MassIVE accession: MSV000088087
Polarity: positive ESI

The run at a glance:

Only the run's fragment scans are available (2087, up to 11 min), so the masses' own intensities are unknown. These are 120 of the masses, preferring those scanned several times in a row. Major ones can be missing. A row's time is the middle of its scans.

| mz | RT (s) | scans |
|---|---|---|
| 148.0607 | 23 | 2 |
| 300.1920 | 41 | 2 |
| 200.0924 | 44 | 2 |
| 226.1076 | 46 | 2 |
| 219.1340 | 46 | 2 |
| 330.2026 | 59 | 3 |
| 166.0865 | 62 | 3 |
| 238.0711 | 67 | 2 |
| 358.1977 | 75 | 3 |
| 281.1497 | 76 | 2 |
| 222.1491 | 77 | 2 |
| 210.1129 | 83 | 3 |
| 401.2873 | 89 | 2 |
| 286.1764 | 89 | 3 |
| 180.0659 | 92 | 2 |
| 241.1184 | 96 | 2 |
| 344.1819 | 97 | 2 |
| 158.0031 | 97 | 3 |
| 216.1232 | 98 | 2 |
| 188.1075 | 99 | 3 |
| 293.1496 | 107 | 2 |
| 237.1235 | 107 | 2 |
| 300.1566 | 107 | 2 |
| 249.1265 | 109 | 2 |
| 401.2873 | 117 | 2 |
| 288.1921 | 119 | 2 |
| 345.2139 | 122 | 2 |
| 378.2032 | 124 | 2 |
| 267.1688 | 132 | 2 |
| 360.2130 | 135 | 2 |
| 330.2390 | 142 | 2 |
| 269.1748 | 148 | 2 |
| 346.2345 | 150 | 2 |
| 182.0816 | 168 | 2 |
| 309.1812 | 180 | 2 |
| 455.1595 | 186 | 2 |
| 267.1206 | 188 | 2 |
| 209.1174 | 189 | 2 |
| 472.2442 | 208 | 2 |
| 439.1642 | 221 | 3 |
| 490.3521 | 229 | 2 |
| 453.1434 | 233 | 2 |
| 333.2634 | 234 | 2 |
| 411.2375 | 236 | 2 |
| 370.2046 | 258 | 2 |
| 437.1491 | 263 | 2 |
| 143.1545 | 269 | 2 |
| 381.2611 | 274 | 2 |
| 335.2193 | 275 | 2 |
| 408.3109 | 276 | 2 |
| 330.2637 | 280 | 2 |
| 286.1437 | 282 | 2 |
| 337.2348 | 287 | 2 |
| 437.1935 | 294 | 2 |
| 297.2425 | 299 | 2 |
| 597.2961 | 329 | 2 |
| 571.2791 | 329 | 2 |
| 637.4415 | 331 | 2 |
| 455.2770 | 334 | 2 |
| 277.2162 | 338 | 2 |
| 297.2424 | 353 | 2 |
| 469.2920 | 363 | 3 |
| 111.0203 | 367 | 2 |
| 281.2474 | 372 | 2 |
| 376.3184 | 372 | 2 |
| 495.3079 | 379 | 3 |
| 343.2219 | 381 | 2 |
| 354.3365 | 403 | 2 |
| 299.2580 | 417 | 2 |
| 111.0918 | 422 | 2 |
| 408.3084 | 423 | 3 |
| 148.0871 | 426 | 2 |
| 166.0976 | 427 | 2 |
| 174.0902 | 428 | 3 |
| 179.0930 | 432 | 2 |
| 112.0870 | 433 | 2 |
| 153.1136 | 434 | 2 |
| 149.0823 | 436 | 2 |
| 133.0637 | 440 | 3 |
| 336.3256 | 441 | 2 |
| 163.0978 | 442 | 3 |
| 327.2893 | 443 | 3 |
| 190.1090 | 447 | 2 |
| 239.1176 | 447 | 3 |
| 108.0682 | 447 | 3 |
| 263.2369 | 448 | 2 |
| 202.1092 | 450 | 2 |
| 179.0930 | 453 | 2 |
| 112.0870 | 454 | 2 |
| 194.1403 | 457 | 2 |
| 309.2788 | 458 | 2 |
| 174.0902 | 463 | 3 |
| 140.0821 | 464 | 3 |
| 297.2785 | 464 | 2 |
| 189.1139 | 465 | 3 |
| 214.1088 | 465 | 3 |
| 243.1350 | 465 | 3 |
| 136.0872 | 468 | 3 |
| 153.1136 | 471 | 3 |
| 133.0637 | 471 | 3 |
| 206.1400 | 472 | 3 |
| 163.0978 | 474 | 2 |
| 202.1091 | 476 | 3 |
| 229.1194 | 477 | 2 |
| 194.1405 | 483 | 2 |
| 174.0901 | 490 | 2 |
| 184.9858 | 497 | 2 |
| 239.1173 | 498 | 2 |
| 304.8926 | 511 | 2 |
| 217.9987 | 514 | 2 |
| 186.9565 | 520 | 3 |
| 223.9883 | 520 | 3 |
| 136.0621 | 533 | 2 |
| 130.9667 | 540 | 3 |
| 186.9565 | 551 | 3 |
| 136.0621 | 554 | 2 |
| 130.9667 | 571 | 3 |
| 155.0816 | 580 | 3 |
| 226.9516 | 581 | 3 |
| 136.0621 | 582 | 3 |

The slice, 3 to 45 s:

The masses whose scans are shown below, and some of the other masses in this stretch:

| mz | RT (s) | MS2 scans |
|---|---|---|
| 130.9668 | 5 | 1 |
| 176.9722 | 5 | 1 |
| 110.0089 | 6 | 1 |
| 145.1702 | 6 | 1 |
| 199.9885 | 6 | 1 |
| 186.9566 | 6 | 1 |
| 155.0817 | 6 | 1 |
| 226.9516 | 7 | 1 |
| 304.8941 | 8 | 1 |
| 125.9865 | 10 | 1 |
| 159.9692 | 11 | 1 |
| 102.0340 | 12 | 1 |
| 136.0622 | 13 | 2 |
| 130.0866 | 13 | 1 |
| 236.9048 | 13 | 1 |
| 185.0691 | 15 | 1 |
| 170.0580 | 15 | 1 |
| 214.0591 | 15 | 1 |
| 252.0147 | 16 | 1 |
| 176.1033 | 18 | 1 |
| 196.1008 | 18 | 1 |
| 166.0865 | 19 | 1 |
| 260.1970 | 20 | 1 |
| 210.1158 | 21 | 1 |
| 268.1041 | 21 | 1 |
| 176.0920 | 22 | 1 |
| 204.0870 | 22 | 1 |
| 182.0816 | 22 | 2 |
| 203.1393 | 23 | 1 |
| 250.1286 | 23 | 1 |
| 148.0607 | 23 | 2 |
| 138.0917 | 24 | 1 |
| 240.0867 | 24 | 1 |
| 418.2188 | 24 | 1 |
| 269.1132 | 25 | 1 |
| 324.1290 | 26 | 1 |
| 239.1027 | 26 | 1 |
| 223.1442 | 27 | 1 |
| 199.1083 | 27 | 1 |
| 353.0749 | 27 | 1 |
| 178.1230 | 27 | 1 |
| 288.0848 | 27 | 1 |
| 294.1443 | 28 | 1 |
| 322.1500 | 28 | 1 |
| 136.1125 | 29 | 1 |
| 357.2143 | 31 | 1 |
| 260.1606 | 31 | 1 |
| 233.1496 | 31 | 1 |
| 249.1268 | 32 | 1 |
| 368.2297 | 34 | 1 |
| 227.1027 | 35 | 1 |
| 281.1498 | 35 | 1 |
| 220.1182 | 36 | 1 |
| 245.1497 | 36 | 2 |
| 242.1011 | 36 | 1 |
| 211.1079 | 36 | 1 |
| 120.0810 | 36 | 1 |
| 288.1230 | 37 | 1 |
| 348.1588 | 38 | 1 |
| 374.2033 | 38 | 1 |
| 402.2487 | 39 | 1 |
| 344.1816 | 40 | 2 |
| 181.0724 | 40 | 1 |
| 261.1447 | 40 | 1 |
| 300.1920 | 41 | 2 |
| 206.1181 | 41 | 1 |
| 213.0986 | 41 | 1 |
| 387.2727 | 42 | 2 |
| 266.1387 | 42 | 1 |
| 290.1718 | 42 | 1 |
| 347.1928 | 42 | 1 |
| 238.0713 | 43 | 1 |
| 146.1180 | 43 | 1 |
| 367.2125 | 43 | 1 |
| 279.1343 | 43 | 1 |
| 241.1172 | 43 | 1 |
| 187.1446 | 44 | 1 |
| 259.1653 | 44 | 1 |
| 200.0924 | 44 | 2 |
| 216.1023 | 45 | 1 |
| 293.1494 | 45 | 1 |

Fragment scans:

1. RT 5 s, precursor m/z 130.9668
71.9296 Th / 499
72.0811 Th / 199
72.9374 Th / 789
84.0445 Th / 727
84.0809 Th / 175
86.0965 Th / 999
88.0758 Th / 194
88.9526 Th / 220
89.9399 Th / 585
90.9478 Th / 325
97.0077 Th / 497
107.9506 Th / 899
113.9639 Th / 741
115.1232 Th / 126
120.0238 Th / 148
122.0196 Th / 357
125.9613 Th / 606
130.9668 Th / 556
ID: Probably not a sample metabolite as such: iron adduct ion, FeC2H5NO2+.

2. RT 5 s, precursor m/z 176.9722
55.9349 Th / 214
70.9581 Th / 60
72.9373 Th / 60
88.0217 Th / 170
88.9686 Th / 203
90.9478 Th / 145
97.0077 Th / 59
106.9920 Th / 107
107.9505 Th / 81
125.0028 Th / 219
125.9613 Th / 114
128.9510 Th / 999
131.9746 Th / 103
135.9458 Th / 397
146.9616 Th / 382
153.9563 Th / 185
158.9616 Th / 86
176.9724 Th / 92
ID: Likely inorganic or metal-containing ion.

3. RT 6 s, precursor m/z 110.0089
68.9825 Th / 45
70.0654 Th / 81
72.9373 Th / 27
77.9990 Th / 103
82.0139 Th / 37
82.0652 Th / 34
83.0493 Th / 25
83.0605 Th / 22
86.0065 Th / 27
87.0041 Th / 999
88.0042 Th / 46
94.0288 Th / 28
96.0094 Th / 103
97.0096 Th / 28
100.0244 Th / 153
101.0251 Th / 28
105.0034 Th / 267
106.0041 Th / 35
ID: Probably not a sample metabolite as such: magnesium adduct ion, MgC3H4NO2+.

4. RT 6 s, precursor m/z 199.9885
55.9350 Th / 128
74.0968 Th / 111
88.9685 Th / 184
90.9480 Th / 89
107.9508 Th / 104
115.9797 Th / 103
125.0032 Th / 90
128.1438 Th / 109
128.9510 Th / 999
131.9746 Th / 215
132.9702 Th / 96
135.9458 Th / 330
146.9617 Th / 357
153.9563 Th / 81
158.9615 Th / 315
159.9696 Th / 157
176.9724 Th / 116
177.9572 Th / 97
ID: Likely inorganic or metal-containing ion.

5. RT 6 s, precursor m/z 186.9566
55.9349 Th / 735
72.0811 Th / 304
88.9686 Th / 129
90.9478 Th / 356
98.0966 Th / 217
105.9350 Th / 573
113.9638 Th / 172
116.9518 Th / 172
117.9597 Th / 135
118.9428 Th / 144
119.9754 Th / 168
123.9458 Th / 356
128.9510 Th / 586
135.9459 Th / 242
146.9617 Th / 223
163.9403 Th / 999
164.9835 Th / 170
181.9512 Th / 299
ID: Likely inorganic or metal-containing ion.

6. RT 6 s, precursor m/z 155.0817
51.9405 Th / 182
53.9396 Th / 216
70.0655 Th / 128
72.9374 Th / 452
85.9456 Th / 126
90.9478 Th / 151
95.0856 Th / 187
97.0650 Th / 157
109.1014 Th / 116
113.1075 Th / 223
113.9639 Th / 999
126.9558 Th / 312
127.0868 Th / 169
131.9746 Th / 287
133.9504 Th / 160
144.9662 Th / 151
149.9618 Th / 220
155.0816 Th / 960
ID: C7H11N2O2+; most likely C7H10N2O2 as [M+H]+. No structure assigned. Some main peaks are unassigned, so the spectrum may be mixed.

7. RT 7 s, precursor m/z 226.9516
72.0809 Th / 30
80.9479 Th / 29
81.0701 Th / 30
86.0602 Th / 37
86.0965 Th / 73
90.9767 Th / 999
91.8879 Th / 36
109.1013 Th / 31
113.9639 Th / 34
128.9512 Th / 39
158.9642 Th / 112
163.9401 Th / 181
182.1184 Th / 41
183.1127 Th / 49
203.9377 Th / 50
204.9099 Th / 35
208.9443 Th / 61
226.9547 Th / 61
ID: Likely salt cluster ion.

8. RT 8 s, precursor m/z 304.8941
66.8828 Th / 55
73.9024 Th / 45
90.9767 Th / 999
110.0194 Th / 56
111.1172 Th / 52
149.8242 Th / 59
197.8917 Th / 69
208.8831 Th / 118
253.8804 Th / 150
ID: Likely inorganic or metal-containing ion.

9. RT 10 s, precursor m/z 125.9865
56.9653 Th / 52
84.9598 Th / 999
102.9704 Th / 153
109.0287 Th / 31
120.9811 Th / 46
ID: Probably not a sample metabolite as such: calcium adduct ion, CaC3H4NO2+.

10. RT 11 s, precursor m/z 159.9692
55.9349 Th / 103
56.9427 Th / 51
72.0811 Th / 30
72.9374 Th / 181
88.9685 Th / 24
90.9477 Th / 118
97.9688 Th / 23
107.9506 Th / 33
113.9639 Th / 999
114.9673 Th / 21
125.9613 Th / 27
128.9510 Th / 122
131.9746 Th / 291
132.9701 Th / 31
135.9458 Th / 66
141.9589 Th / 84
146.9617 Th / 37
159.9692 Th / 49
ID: Likely inorganic or metal-containing ion.

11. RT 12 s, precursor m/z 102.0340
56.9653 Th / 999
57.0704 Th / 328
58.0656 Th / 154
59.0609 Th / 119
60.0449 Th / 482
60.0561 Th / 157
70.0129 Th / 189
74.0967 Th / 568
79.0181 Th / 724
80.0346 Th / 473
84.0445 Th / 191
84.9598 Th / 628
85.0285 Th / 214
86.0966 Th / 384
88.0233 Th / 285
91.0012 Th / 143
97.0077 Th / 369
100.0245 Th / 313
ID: No formula scored well. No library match.

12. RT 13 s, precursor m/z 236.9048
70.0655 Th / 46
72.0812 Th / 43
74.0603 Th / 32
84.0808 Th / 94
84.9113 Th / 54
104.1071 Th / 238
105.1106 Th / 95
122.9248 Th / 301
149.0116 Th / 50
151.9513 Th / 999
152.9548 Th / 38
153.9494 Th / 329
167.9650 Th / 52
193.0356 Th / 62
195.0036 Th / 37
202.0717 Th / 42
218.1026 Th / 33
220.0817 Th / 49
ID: No formula scored well. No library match.

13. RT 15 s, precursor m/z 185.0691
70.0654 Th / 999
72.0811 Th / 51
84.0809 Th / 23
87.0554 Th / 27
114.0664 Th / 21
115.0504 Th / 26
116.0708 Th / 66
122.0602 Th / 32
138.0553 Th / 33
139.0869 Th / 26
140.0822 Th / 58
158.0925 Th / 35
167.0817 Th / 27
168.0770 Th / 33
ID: By mass alone: 116.0708 C5H10NO2+, 72.0811 C4H10N+, 70.0654 C4H8N+. Often a marker: 70.0654 (proline immonium); isomers are possible. No formula scored well. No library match.

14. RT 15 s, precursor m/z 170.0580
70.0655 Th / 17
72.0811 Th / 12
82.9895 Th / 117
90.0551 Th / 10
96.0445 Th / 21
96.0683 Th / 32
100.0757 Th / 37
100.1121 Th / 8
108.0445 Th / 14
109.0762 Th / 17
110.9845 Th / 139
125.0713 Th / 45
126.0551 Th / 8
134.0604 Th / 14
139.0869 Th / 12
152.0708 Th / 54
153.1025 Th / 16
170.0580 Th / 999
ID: Precursor loses C3H9N to 110.9845. By mass alone: 126.0551 C6H8NO2+, 108.0445 C6H6NO+, 96.0445 C5H6NO+, 90.0551 C3H8NO2+, 72.0811 C4H10N+, 70.0655 C4H8N+. No formula scored well. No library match.

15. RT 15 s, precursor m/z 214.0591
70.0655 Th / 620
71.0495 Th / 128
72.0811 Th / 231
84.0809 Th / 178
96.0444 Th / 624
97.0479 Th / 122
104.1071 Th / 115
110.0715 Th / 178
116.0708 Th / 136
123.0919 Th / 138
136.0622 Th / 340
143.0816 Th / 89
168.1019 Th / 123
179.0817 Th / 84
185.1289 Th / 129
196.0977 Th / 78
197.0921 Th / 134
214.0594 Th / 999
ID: Ion formula probably C6H13KN3O3+. This scan alone may not settle the call.
Annotated peaks: m/z 70.0655 C4H8N+ loss of C2H5KN2O3; m/z 71.0495 C4H7O+ loss of C2H6KN3O2; m/z 72.0811 C4H10N+ loss of C2H3KN2O3; m/z 84.0809 C5H10N+ loss of CH3KN2O3; m/z 96.0444 C5H6NO+; m/z 110.0715 C5H8N3+; m/z 116.0708 C5H10NO2+ loss of CH3KN2O; m/z 143.0816 C6H11N2O2+ loss of H2KNO; m/z 214.0594 precursor
Structure candidates for C6H13N3O3 [M+K]+, most likely first: Citrulline, NC(=O)NCCCC(N)C(=O)O (17%); none of these (83%)

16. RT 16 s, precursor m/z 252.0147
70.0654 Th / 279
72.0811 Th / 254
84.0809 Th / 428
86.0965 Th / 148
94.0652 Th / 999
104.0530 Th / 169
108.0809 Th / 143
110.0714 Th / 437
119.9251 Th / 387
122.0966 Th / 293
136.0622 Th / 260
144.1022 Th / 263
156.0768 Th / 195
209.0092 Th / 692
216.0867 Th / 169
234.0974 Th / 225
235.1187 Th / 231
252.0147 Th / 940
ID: Precursor loses HNCO to 209.0092. No formula scored well. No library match.

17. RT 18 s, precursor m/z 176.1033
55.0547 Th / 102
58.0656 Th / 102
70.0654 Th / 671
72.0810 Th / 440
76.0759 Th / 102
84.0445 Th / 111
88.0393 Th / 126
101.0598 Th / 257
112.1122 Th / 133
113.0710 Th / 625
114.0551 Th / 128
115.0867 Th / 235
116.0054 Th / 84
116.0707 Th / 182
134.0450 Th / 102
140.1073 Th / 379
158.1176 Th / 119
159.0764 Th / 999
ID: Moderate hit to Citrulline, NC(=O)NCCCC(N)C(=O)O; C6H13N3O3 as [M+H]+. The formula is firmer than the structure.
Annotated peaks: m/z 70.0654 C4H8N+ loss of C2H6N2O3; m/z 113.0710 C5H9N2O+ loss of CH5NO2; m/z 114.0551 C5H8NO2+ loss of CH6N2O; m/z 115.0867 C5H11N2O+ loss of CH3NO2; m/z 116.0707 C5H10NO2+ loss of CH4N2O; m/z 159.0764 C6H11N2O3+ loss of NH3

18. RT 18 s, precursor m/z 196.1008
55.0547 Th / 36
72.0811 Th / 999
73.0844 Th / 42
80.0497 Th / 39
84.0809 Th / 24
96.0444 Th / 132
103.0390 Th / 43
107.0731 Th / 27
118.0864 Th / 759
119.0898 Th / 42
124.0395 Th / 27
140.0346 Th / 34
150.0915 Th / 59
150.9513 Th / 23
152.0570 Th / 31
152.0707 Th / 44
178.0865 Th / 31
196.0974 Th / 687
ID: By mass alone: 118.0864 C5H12NO2+, 72.0811 C4H10N+. No formula scored well. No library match. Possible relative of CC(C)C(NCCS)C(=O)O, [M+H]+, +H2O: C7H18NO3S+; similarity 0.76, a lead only.

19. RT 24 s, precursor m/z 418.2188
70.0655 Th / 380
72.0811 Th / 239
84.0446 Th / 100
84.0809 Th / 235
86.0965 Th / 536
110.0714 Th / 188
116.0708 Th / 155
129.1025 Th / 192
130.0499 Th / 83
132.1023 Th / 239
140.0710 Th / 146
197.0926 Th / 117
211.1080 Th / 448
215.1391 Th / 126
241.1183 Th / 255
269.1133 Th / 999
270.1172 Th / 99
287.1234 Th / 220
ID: Precursor loses C8H13NO5 to 215.1391. By mass alone: 140.0710 C7H10NO2+, 132.1023 C6H14NO2+, 130.0499 C5H8NO3+, 129.1025 C6H13N2O+, 116.0708 C5H10NO2+, 110.0714 C5H8N3+, 86.0965 C5H12N+, 84.0809 C5H10N+, 84.0446 C4H6NO+, 72.0811 C4H10N+, 70.0655 C4H8N+. Often a marker: 110.0714 (histidine immonium), 86.0965 (leucine or isoleucine immonium), 84.0809 (lysine or pipecolate immonium); isomers are possible. Tentative formulas, best first: C18H32N3O8+, score 0.32. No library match.

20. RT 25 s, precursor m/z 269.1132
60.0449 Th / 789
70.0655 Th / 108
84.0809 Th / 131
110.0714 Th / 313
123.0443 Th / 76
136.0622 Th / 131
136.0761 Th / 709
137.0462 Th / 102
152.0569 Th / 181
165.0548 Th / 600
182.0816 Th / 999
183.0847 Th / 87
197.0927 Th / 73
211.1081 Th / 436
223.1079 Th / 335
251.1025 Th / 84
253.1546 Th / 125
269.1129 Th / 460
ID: Formula C12H16N2O5, ion [M+H]+. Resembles Ser-Tyr (C(O)C(N)C(=O)NC(Cc1ccc(O)cc1)C(=O)O) but not peak for peak; possibly an isomer.
Annotated peaks: m/z 60.0449 C2H6NO+; m/z 123.0443 C7H7O2+ loss of C5H10N2O3; m/z 136.0761 C8H10NO+ loss of C4H7NO4; m/z 165.0548 C9H9O3+ loss of C3H8N2O2; m/z 182.0816 C9H12NO3+ loss of C3H5NO2; m/z 223.1079 C11H15N2O3+ loss of CH2O2; m/z 251.1025 C12H15N2O4+ loss of H2O; m/z 269.1129 precursor

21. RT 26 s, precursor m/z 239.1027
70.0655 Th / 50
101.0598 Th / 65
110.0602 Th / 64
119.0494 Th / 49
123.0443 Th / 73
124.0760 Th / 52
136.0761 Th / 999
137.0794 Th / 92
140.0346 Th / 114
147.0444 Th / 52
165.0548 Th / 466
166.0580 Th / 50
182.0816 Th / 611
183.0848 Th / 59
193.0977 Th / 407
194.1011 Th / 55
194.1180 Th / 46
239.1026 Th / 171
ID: Level 2: Gly-Tyr | C11H14N2O4 | [M+H]+ | NCC(=O)NC(Cc1ccc(O)cc1)C(=O)O Stereochemistry is not determined.
Annotated peaks: m/z 70.0655 C4H8N+ loss of C7H7NO4; m/z 119.0494 C8H7O+ loss of C3H8N2O3; m/z 123.0443 C7H7O2+ loss of C4H8N2O2; m/z 136.0761 C8H10NO+ tyrosine immonium; m/z 140.0346 C6H6NO3+ loss of C5H9NO; m/z 147.0444 C9H7O2+ loss of C2H8N2O2; m/z 165.0548 C9H9O3+ from *C(Cc1ccc(O)cc1)C(=O)O; m/z 182.0816 C9H12NO3+ from *NC(Cc1ccc(O)cc1)C(=O)O; m/z 193.0977 C10H13N2O2+ loss of CH2O2; m/z 239.1026 precursor

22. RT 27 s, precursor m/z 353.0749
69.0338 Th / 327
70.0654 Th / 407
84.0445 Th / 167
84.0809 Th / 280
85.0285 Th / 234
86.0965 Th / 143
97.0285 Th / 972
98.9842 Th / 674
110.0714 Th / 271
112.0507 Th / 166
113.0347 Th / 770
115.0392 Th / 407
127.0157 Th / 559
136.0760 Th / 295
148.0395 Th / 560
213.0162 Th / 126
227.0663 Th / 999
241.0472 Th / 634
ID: Ion formula probably C11H18N2O9P+.
Annotated peaks: m/z 69.0338 C4H5O+; m/z 70.0654 C4H8N+; m/z 84.0445 C4H6NO+; m/z 84.0809 C5H10N+; m/z 85.0285 C4H5O2+; m/z 86.0965 C5H12N+; m/z 97.0285 C5H5O2+; m/z 98.9842 H4O4P+; m/z 113.0347 C4H5N2O2+; m/z 115.0392 C5H7O3+; m/z 127.0157 C2H8O4P+; m/z 136.0760 C8H10NO+; m/z 148.0395 C8H6NO2+; m/z 213.0162 C5H10O7P+ loss of C6H8N2O2; m/z 227.0663 C9H11N2O5+ loss of C2H7O4P; m/z 241.0472 C7H14O7P+ loss of C4H4N2O2
Structure candidates, most likely first: nicotinate mononucleotide, O=C([O-])c1ccc[n+](C2OC(COP(=O)(O)O)C(O)C2O)c1 as [M+NH4]+ (22%); CCOP(=O)(O)OC1C(CO)OC(n2ccc(=O)[nH]c2=O)C1O as [M+H]+ (5%); CCOP1(O)(O)OC2C(CO)OC(n3ccc(=O)[nH]c3=O)C2O1 as [M+H]+ (3%); none of these (70%)

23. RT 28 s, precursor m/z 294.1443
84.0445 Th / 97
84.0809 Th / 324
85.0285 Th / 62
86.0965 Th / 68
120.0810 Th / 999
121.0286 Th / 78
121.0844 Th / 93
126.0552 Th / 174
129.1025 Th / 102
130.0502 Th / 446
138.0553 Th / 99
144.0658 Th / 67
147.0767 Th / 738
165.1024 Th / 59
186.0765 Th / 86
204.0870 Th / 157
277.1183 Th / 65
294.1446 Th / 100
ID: [M+H]+ of C14H19N3O4. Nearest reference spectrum Phe-Gln, NC(=O)CCC(NC(=O)C(N)Cc1ccccc1)C(=O)O; the fit is partial, so an isomer is as likely.
Annotated peaks: m/z 84.0445 C4H6NO+; m/z 84.0809 C5H10N+; m/z 86.0965 C5H12N+; m/z 120.0810 C8H10N+ loss of C6H10N2O4; m/z 126.0552 C6H8NO2+ loss of C8H12N2O2; m/z 129.1025 C6H13N2O+ loss of C8H7NO3; m/z 130.0502 C5H8NO3+ loss of C9H12N2O; m/z 138.0553 C7H8NO2+ loss of C7H12N2O2; m/z 144.0658 C6H10NO3+ loss of C8H10N2O; m/z 147.0767 C5H11N2O3+ loss of C9H9NO; m/z 165.1024 C9H13N2O+ loss of C5H7NO3; m/z 186.0765 C8H12NO4+ loss of C6H8N2; m/z 277.1183 C14H17N2O4+ loss of NH3; m/z 294.1446 precursor

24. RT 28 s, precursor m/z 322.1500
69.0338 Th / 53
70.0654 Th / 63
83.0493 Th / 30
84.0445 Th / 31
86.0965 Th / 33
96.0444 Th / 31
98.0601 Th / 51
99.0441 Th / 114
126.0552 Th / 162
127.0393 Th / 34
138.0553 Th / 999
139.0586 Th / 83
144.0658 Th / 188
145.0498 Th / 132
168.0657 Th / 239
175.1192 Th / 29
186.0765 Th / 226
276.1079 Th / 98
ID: C13H24NO8+; most likely C13H23NO8 as [M+H]+. No structure assigned.
Annotated peaks: m/z 69.0338 C4H5O+; m/z 70.0654 C4H8N+; m/z 98.0601 C5H8NO+; m/z 99.0441 C5H7O2+; m/z 126.0552 C6H8NO2+ loss of C7H16O6; m/z 138.0553 C7H8NO2+; m/z 144.0658 C6H10NO3+ loss of C7H14O5; m/z 145.0498 C6H9O4+ loss of C7H15NO4; m/z 168.0657 C8H10NO3+; m/z 186.0765 C8H12NO4+ loss of C5H12O4; m/z 276.1079 C11H18NO7+ loss of C2H6O

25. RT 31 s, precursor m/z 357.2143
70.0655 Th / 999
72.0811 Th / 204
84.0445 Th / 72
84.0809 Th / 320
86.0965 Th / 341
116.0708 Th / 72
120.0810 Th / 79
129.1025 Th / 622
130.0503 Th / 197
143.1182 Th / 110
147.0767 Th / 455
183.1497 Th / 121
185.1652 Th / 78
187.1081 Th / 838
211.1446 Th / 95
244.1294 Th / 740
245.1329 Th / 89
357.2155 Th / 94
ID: C16H29N4O5+; most likely C16H28N4O5 as [M+H]+. No structure assigned.
Annotated peaks: m/z 70.0655 C4H8N+; m/z 72.0811 C4H10N+; m/z 84.0445 C4H6NO+; m/z 84.0809 C5H10N+; m/z 86.0965 C5H12N+; m/z 116.0708 C5H10NO2+; m/z 120.0810 C8H10N+; m/z 129.1025 C6H13N2O+; m/z 130.0503 C5H8NO3+; m/z 143.1182 C7H15N2O+; m/z 147.0767 C5H11N2O3+; m/z 183.1497 C10H19N2O+ loss of C6H10N2O4; m/z 185.1652 C10H21N2O+ loss of C6H8N2O4; m/z 187.1081 C8H15N2O3+ loss of C8H14N2O2; m/z 211.1446 C11H19N2O2+ loss of C5H10N2O3; m/z 244.1294 C10H18N3O4+ loss of C6H11NO; m/z 357.2155 precursor
Structure candidates for C16H28N4O5 [M+H]+, most likely first: Leu-Pro-Gln, CC(C)CC(N)C(=O)N1CCCC1C(=O)NC(CCC(N)=O)C(=O)O (15%); Ile-Pro-Gln, CCC(C)C(N)C(=O)N1CCCC1C(=O)NC(CCC(N)=O)C(=O)O (12%); none of these (73%)

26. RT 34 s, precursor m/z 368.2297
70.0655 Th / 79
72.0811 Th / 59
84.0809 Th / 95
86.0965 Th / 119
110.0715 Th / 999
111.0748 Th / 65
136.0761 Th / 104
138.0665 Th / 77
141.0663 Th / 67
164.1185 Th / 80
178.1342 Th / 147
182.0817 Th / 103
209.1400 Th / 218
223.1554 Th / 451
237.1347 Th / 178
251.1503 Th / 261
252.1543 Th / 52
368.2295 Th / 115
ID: [M+H]+ of C17H29N5O4; a weak lead is CC(C)CC(N)C(=O)NC(Cc1cnc[nH]1)C(=O)NC(C(=O)O)C(C)C or something close to it.
Annotated peaks: m/z 70.0655 C4H8N+; m/z 72.0811 C4H10N+; m/z 84.0809 C5H10N+; m/z 86.0965 C5H12N+; m/z 110.0715 C5H8N3+; m/z 136.0761 C8H10NO+; m/z 138.0665 C6H8N3O+; m/z 141.0663 C6H9N2O2+; m/z 164.1185 C9H14N3+; m/z 178.1342 C10H16N3+ loss of C7H14N2O4; m/z 182.0817 C9H12NO3+ loss of C8H18N4O; m/z 209.1400 C10H17N4O+ loss of C7H13NO3; m/z 223.1554 C11H19N4O+ loss of C6H11NO3; m/z 237.1347 C11H17N4O2+ loss of C6H13NO2; m/z 251.1503 C12H19N4O2+ loss of C5H11NO2; m/z 368.2295 precursor

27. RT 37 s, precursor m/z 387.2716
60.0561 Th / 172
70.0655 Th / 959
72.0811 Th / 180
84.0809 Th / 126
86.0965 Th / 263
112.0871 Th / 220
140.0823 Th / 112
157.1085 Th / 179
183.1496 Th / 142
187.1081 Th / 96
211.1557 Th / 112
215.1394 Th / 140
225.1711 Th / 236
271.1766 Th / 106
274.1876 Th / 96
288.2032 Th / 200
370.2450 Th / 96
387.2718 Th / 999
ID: C17H35N6O4+; most likely C17H34N6O4 as [M+H]+. No structure assigned.
Annotated peaks: m/z 70.0655 C4H8N+; m/z 72.0811 C4H10N+; m/z 84.0809 C5H10N+; m/z 86.0965 C5H12N+; m/z 112.0871 C5H10N3+; m/z 140.0823 C6H10N3O+; m/z 157.1085 C6H13N4O+; m/z 183.1496 C10H19N2O+; m/z 187.1081 C8H15N2O3+; m/z 211.1557 C10H19N4O+ loss of C7H16N2O3; m/z 215.1394 C10H19N2O3+ loss of C7H16N4O; m/z 225.1711 C11H21N4O+ loss of C6H14N2O3; m/z 271.1766 C12H23N4O3+ loss of C5H12N2O; m/z 274.1876 C11H24N5O3+ loss of C6H11NO; m/z 288.2032 C12H26N5O3+ loss of C5H9NO; m/z 370.2450 C17H32N5O4+ loss of NH3; m/z 387.2718 precursor

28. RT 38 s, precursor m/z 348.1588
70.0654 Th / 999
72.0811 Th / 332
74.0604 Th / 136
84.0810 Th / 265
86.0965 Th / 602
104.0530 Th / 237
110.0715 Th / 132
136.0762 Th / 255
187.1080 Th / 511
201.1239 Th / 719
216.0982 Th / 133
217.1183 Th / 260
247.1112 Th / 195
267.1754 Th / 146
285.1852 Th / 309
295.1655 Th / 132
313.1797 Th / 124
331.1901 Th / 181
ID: Ion formula probably C14H26N3O5S+.
Annotated peaks: m/z 70.0654 C4H8N+; m/z 72.0811 C4H10N+; m/z 74.0604 C3H8NO+; m/z 84.0810 C5H10N+; m/z 86.0965 C5H12N+; m/z 104.0530 C4H10NS+; m/z 110.0715 C5H8N3+; m/z 136.0762 C8H10NO+; m/z 187.1080 C8H15N2O3+ loss of C6H11NO2S; m/z 201.1239 C9H17N2O3+ loss of C5H9NO2S; m/z 216.0982 C8H14N3O4+ loss of C6H12OS; m/z 217.1183 C9H17N2O4+ loss of C5H9NOS; m/z 247.1112 C10H19N2O3S+ loss of C4H7NO2
Structure candidates for C14H25N3O5S [M+H]+, most likely first: Met-Pro-Thr, CSCCC(N)C(=O)N1CCCC1C(=O)NC(C(=O)O)C(C)O (21%); Pro-Thr-Met, CSCCC(NC(=O)C(NC(=O)C1CCCN1)C(C)O)C(=O)O (9%); Thr-Pro-Met, CSCCC(NC(=O)C1CCCN1C(=O)C(N)C(C)O)C(=O)O (4%); none of these (66%)

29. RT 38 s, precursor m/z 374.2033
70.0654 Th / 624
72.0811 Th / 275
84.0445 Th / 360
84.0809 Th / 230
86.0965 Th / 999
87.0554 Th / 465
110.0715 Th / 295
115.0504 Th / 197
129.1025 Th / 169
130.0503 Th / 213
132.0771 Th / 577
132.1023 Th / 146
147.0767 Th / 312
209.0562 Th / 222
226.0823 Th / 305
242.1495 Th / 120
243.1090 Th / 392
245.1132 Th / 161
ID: C15H28N5O6+; most likely C15H27N5O6 as [M+H]+. No structure assigned. Class: Polypeptides.
Annotated peaks: m/z 70.0654 C4H8N+; m/z 72.0811 C4H10N+; m/z 84.0445 C4H6NO+; m/z 84.0809 C5H10N+; m/z 86.0965 C5H12N+; m/z 87.0554 C3H7N2O+; m/z 110.0715 C5H8N3+; m/z 115.0504 C4H7N2O2+; m/z 129.1025 C6H13N2O+; m/z 130.0503 C5H8NO3+; m/z 132.0771 C4H10N3O2+; m/z 132.1023 C6H14NO2+; m/z 147.0767 C5H11N2O3+; m/z 226.0823 C9H12N3O4+ loss of C6H16N2O2; m/z 242.1495 C11H20N3O3+ loss of C4H8N2O3; m/z 243.1090 C9H15N4O4+ loss of C6H13NO2; m/z 245.1132 C10H17N2O5+ loss of C5H11N3O
Structure candidates for C15H27N5O6 [M+H]+, most likely first: Asn-Gln-Ile, CCC(C)C(NC(=O)C(CCC(N)=O)NC(=O)C(N)CC(N)=O)C(=O)O (9%); Asn-Gln-Leu, CC(C)CC(NC(=O)C(CCC(N)=O)NC(=O)C(N)CC(N)=O)C(=O)O (7%); none of these (84%)

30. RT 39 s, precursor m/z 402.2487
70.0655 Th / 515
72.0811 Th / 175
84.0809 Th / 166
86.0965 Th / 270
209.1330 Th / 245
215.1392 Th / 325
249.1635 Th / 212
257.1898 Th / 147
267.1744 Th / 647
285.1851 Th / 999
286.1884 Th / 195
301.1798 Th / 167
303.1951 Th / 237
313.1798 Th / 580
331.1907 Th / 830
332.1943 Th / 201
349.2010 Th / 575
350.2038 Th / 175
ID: Composition C20H36NO7+; not identified further.
Annotated peaks: m/z 209.1330 C16H17+; m/z 257.1898 C18H25O+; m/z 267.1744 C19H23O+; m/z 285.1851 C19H25O2+; m/z 301.1798 C19H25O3+; m/z 303.1951 C19H27O3+; m/z 313.1798 C20H25O3+; m/z 331.1907 C20H27O4+; m/z 349.2010 C20H29O5+ loss of 2 H2O + NH3

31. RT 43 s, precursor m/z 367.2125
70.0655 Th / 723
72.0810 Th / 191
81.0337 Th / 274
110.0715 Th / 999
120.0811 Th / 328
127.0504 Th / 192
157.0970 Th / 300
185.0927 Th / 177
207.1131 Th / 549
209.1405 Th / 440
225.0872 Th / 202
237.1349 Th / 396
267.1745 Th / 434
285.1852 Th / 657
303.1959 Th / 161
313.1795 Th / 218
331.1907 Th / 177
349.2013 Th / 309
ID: Precursor loses H2O to 349.2013, 2 H2O to 331.1907. Tentative formulas, best first: C21H27N4O2+, score 0.63. Top candidate: [M+H]+ of C21H26N4O2. Under C21H27N4O2+: fragments: 285.1852 C19H25O2+, 267.1745 C19H23O+, 237.1349 C11H17N4O2+, 209.1405 C10H17N4O+, 207.1131 C11H15N2O2+, 157.0970 C7H13N2O2+, 127.0504 C5H7N2O2+, 120.0811 C8H10N+, 110.0715 C5H8N3+, 81.0337 C5H5O+, 72.0810 C4H10N+, 70.0655 C4H8N+. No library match.

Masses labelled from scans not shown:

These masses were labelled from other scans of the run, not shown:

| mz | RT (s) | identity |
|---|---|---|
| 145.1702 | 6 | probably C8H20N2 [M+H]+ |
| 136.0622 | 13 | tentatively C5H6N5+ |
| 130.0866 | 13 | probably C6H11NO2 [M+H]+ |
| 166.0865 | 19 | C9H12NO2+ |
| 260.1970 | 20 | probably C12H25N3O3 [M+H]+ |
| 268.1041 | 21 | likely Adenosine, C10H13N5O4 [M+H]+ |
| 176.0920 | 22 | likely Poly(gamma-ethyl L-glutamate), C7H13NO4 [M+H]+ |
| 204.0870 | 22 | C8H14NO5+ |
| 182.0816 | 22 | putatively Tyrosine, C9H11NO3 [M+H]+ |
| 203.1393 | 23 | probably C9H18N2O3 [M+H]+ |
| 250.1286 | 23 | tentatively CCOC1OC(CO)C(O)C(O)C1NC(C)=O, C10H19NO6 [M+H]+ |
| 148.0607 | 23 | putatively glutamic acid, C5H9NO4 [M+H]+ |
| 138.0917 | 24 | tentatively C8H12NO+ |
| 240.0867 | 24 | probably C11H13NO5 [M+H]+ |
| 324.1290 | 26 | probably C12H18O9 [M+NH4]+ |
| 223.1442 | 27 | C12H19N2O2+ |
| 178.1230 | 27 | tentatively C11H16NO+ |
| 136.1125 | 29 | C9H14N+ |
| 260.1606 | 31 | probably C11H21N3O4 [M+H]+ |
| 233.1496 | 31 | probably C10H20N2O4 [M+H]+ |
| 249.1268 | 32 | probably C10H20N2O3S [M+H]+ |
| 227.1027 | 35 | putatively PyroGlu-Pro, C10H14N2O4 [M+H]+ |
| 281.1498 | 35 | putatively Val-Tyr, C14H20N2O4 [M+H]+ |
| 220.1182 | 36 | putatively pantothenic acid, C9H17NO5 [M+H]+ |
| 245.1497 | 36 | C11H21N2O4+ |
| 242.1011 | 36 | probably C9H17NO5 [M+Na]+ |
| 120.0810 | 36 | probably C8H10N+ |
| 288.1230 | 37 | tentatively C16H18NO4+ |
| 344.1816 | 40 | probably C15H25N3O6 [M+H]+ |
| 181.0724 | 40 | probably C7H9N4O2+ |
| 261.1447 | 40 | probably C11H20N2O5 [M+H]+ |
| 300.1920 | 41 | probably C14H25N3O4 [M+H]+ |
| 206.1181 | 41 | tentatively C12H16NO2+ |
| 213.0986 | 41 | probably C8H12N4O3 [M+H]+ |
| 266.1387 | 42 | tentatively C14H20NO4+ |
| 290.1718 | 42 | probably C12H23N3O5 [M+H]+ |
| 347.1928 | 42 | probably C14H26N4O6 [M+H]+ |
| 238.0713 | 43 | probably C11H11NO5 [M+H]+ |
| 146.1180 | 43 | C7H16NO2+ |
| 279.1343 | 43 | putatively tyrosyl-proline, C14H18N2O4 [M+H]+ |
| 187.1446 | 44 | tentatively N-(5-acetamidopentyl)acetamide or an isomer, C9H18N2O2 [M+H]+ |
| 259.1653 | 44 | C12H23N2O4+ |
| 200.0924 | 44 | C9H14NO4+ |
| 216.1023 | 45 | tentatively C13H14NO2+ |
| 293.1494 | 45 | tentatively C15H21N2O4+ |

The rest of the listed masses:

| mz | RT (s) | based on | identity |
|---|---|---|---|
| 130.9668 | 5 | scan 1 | probably an iron adduct ion |
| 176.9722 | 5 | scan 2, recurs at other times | probably an inorganic or metal-containing ion (perhaps background, or a peak's tail) |
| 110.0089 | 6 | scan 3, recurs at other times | probably a magnesium adduct ion (perhaps background, or a peak's tail) |
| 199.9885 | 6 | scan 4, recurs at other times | probably an inorganic or metal-containing ion (perhaps background, or a peak's tail) |
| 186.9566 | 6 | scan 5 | probably an inorganic or metal-containing ion |
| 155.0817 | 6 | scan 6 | probably C7H10N2O2 [M+H]+ (the spectrum may be mixed) |
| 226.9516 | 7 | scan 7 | probably a salt cluster ion |
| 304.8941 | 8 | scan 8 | probably an inorganic or metal-containing ion |
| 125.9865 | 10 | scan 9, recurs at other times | probably a calcium adduct ion (perhaps background, or a peak's tail) |
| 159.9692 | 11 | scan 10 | probably an inorganic or metal-containing ion |
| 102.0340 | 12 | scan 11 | no label |
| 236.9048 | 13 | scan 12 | no label |
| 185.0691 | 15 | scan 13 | no label |
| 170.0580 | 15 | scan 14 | no label |
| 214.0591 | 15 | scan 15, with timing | probably [M+K]+ of the molecule that gives 176.1033 (tentatively Citrulline or an isomer) |
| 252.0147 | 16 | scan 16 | no label |
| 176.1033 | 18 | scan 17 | tentatively Citrulline or an isomer, C6H13N3O3 [M+H]+ |
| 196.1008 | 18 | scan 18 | no label |
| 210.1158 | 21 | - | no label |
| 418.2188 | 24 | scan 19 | no label |
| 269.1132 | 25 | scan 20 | tentatively Ser-Tyr or an isomer, C12H16N2O5 [M+H]+ |
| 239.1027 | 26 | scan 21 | putatively Gly-Tyr, C11H14N2O4 [M+H]+ |
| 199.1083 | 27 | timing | probably [M+NH4]+ of the molecule that gives 182.0816 (putatively Tyrosine) |
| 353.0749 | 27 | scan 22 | tentatively C11H18N2O9P+ |
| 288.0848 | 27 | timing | probably [M+K]+ of the molecule that gives 250.1286 (tentatively CCOC1OC(CO)C(O)C(O)C1NC(C)=O) |
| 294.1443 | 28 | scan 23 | tentatively Phe-Gln or an isomer, C14H19N3O4 [M+H]+ |
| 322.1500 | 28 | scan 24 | probably C13H23NO8 [M+H]+ |
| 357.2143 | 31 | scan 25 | probably C16H28N4O5 [M+H]+ |
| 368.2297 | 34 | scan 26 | tentatively CC(C)CC(N)C(=O)NC(Cc1cnc[nH]1)C(=O)NC(C(=O)O)C(C)C or an isomer, C17H29N5O4 [M+H]+ |
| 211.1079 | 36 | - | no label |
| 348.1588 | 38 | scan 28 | tentatively C14H26N3O5S+ |
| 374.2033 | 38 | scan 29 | probably C15H27N5O6 [M+H]+ |
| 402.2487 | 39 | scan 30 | C20H36NO7+ |
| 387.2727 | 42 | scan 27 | probably C17H34N6O4 [M+H]+ |
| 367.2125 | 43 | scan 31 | no label |
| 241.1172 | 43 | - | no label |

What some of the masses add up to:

- At 18 s, 2 masses probably come from one molecule, tentatively Citrulline or an isomer (C6H13N3O3): 176.1033 [M+H]+ and 214.0591 [M+K]+.
- At 22 s, 2 masses probably come from one molecule, putatively Tyrosine (C9H11NO3): 182.0816 [M+H]+ and 199.1083 [M+NH4]+.
- At 23 s, 2 masses probably come from one molecule, tentatively CCOC1OC(CO)C(O)C(O)C1NC(C)=O (C10H19NO6): 250.1286 [M+H]+ and 288.0848 [M+K]+.